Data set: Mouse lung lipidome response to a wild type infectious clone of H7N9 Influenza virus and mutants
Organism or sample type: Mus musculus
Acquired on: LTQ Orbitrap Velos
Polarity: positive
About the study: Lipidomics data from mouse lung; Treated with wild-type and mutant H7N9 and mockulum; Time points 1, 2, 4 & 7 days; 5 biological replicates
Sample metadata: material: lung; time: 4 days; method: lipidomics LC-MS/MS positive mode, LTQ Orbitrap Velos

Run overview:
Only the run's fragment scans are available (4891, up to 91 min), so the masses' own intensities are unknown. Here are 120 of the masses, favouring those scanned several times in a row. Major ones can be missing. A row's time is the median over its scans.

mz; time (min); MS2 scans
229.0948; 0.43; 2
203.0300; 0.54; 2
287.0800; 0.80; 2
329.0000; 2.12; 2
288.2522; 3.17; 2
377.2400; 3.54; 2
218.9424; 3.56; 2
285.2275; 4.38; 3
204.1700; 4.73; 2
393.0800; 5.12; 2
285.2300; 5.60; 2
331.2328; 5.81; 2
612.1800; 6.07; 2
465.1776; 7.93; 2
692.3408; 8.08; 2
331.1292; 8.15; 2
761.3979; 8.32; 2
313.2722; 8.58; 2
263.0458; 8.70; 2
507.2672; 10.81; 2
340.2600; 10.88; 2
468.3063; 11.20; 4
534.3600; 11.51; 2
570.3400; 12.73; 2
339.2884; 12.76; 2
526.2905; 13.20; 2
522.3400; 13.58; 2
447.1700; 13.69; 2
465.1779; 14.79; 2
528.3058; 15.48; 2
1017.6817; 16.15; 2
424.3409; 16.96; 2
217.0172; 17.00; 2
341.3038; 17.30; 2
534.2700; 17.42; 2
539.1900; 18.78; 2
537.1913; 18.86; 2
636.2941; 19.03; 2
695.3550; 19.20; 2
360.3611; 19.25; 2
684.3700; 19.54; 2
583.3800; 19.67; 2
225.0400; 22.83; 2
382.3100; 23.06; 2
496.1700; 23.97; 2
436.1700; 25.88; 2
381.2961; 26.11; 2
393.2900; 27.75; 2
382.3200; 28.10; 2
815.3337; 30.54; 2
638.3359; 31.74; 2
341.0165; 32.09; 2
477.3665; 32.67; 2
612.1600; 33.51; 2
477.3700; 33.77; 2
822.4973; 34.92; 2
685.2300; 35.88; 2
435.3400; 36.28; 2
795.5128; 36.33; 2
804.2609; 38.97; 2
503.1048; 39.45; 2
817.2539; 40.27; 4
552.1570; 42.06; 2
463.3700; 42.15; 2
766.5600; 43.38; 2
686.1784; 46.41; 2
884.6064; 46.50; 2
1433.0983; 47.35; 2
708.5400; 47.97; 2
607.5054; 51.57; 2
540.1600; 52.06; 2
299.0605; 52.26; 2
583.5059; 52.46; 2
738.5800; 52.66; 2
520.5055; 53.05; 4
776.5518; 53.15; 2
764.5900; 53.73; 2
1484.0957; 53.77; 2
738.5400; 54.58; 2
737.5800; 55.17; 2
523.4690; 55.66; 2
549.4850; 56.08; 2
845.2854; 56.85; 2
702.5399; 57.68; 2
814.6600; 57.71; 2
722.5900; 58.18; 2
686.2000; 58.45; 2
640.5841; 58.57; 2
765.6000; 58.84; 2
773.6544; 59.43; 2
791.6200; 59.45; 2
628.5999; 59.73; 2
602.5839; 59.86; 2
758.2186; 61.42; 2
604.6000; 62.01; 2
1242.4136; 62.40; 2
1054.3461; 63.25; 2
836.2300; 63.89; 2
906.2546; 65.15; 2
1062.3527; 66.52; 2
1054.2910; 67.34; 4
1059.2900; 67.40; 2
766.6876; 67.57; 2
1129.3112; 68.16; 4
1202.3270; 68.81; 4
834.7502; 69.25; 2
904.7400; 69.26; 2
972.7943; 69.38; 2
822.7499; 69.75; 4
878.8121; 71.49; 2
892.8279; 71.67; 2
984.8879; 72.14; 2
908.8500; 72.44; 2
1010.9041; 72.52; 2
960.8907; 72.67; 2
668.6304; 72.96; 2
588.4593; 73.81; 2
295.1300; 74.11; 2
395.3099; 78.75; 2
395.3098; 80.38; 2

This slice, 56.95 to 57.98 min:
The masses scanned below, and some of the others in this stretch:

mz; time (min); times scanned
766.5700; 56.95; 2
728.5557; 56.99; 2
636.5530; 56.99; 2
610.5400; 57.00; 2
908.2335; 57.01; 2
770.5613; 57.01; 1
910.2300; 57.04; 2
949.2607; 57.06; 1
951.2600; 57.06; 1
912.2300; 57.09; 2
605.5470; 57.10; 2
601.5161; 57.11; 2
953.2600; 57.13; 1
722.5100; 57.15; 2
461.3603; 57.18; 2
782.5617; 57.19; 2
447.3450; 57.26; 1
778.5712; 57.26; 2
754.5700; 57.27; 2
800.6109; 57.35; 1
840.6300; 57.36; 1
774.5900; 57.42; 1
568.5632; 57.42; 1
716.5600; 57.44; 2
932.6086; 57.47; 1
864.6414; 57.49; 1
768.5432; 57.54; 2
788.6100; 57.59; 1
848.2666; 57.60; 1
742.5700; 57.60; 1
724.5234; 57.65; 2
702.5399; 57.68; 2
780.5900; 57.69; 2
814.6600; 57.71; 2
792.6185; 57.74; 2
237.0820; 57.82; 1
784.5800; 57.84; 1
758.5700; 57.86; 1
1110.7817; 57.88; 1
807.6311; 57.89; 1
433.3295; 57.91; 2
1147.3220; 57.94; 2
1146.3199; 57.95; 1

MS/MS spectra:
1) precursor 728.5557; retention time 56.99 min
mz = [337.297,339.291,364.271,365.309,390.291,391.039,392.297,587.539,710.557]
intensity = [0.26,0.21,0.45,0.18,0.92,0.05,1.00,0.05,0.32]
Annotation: Composition C41H79NO7P+; not identified further. Likely class: Glycerophospholipids.
Fragment ions: 587.539 C39H71O3+; 339.291 C24H37N+•

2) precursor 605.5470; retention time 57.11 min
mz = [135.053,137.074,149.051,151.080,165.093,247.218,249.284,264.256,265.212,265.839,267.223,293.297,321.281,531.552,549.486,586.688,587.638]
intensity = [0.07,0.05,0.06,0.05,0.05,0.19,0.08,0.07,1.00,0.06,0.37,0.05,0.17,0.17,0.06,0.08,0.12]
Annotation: Composition C39H73O4+; not identified further. A better scan would help confirm this.

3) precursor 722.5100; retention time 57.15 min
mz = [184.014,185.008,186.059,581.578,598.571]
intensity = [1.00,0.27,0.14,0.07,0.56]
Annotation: Composition C41H73NO7P+; not identified further. A better scan would help confirm this.

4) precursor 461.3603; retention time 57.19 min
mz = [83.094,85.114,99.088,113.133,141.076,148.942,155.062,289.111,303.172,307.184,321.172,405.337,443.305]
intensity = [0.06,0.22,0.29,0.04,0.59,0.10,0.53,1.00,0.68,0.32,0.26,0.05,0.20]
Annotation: Composition C29H49O4+; not identified further. A better scan would help confirm this. Some main peaks are unassigned, so the spectrum may be mixed.

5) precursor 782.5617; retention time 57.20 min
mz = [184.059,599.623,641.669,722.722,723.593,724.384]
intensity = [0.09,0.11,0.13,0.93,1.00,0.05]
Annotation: Best ion formula, uncertain: C42H82NNaO8P+. A better scan would help confirm this.

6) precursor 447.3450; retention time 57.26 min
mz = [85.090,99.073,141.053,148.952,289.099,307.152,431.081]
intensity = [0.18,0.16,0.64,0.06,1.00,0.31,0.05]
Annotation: Best ion formula, uncertain: C28H47O4+. A better scan would help confirm this. Some main peaks are unassigned, so the spectrum may be mixed.

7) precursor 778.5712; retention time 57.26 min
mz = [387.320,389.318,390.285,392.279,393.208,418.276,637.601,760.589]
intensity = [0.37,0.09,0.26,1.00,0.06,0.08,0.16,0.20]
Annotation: Likely the lipid PE 40:4 (C45H82NO8P, [M+H-H2O]+).
Fragment ions: 392.279 C23H38NO4+

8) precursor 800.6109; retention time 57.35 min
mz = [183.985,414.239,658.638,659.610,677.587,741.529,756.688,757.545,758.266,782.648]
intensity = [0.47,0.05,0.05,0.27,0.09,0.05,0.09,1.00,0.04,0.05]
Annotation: Best ion formula, uncertain: C45H87NO8P+. A better scan would help confirm this. Some main peaks are unassigned, so the spectrum may be mixed.

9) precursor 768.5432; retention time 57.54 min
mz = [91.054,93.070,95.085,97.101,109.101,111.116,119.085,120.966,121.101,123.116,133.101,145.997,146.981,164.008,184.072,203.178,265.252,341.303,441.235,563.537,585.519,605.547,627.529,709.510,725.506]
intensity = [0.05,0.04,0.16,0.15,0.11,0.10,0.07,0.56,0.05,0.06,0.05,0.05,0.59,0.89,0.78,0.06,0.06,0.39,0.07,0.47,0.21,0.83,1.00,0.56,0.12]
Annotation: Low-mass fragments fit 133.101 C10H13+, 123.116 C9H15+, 121.101 C9H13+, 119.085 C9H11+, 111.116 C8H15+, 109.101 C8H13+, 97.101 C7H13+, 95.085 C7H11+. No formula scored well. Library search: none.

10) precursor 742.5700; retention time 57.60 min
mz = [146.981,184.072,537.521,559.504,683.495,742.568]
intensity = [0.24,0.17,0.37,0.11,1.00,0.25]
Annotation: Best ion formula, uncertain: C40H82NNaO7P+.
Fragment ions: 742.568 C40H82NNaO7P+ precursor; 683.495 C37H73NaO7P+ (loss of C3H9N); 537.521 C35H69O3+; 146.981 C2H5NaO4P+

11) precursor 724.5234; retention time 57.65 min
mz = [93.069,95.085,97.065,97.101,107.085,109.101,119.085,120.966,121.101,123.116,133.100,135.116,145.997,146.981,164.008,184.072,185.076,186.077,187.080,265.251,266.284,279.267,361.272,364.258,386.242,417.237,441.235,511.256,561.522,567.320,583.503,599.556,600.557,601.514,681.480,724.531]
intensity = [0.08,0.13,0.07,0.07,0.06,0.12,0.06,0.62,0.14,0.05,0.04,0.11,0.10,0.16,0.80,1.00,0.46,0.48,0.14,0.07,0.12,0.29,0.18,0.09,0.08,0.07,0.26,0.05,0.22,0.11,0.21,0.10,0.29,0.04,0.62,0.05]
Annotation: Composition C39H76NNaO7P+; not identified further.
Fragment ions: 724.531 C39H76NNaO7P+ precursor; 681.480 C37H71NaO7P+ (loss of C2H5N); 601.514 C37H70NaO4+; 583.503 C37H68NaO3+; 441.235 C21H39NaO6P+; 386.242 C18H38NNaO4P+; 361.272 C23H37O3+; 279.267 C19H35O+; 266.284 C18H36N+; 265.251 C18H33O+; 164.008 C2H8NNaO4P+; 146.981 C2H5NaO4P+; 145.997 C2H6NNaO3P+; 135.116 C10H15+; 133.100 C10H13+; 123.116 C9H15+; 121.101 C9H13+; 119.085 C9H11+; 109.101 C8H13+; 107.085 C8H11+; 97.101 C7H13+; 97.065 C6H9O+; 95.085 C7H11+; 93.069 C7H9+

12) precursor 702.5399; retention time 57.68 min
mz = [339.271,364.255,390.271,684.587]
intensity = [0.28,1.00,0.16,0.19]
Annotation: Composition C39H77NO7P+; not identified further.

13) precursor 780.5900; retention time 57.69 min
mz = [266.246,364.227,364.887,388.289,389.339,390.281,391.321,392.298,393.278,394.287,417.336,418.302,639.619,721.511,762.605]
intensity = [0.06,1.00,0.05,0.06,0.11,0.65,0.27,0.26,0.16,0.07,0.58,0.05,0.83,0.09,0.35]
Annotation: Composition C45H83NO7P+; not identified further. A better scan would help confirm this.
Fragment ions: 721.511 C42H74O7P+ (loss of C3H9N); 417.336 C27H45O3+; 393.278 C27H37O2+; 391.321 C25H43O3+; 389.339 C26H45O2+; 364.227 C24H30NO2+; 266.246 C17H32NO+

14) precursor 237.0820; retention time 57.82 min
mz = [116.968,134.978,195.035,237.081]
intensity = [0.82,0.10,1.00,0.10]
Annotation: Reads as inorganic or metal-containing ion.

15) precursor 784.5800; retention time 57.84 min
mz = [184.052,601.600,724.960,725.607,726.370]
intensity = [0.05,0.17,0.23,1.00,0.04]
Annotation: Best ion formula, uncertain: C44H83NO8P+. A better scan would help confirm this. Some main peaks are unassigned, so the spectrum may be mixed.

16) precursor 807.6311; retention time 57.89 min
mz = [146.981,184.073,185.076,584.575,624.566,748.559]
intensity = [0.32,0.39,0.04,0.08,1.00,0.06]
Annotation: Lipid SM 40:2;O2 (C45H89N2O6P, [M+Na]+); chains and positions are not fixed.
Fragment ions: 748.559 C42H80NNaO6P+ (loss of C3H9N); 146.981 C2H5NaO4P+

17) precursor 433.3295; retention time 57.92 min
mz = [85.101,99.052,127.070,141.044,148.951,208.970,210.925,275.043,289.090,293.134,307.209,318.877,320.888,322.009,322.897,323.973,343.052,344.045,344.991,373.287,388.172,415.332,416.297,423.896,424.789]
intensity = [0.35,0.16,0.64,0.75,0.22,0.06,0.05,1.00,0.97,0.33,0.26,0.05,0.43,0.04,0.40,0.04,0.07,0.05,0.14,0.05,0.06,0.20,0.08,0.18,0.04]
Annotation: Low-mass fragments fit 141.044 C9H5N2+, 85.101 C6H13+. No formula scored well. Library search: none.

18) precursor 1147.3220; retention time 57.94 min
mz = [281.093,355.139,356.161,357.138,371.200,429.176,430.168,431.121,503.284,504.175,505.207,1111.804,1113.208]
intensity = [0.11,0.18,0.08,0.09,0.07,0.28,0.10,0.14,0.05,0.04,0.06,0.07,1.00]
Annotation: Best ion formula, uncertain: C54H60NaO26+. Some main peaks are unassigned, so the spectrum may be mixed.

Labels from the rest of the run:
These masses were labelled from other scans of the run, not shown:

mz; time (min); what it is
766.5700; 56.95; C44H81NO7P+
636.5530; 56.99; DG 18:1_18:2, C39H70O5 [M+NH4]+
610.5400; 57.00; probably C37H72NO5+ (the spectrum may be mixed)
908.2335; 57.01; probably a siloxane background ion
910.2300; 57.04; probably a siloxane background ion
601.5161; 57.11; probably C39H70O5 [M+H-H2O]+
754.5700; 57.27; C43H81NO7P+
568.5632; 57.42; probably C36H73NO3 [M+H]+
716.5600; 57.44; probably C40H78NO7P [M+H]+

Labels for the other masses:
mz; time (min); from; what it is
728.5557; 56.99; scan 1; C41H79NO7P+
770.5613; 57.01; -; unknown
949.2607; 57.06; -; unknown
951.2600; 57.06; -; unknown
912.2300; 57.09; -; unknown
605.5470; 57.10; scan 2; probably C39H73O4+
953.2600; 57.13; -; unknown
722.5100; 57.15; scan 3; probably C41H73NO7P+
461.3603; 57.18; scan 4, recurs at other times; probably C29H49O4+ (the spectrum may be mixed) (perhaps background, or a peak's tail)
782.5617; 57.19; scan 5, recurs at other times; tentatively C42H82NNaO8P+ (perhaps background, or a peak's tail)
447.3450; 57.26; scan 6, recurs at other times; tentatively C28H47O4+ (the spectrum may be mixed) (perhaps background, or a peak's tail)
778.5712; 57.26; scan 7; likely PE 40:4, C45H82NO8P [M+H-H2O]+
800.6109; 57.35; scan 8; tentatively C45H87NO8P+ (the spectrum may be mixed)
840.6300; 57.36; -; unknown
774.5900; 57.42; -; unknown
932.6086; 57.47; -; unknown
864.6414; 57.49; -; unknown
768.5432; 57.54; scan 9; unknown
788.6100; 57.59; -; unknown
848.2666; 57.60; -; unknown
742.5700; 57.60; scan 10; tentatively C40H82NNaO7P+
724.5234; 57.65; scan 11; C39H76NNaO7P+
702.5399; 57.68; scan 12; probably C39H77NO7P+
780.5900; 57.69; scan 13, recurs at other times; probably C45H83NO7P+ (perhaps background, or a peak's tail)
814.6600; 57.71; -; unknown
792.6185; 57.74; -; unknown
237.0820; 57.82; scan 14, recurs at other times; probably an inorganic or metal-containing ion (perhaps background, or a peak's tail)
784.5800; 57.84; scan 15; tentatively C44H83NO8P+ (the spectrum may be mixed)
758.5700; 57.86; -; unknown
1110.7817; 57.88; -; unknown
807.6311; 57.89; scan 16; SM 40:2;O2, C45H89N2O6P [M+Na]+
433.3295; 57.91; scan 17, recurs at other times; unknown (perhaps background, or a peak's tail)
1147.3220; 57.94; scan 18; tentatively C54H60NaO26+ (the spectrum may be mixed)
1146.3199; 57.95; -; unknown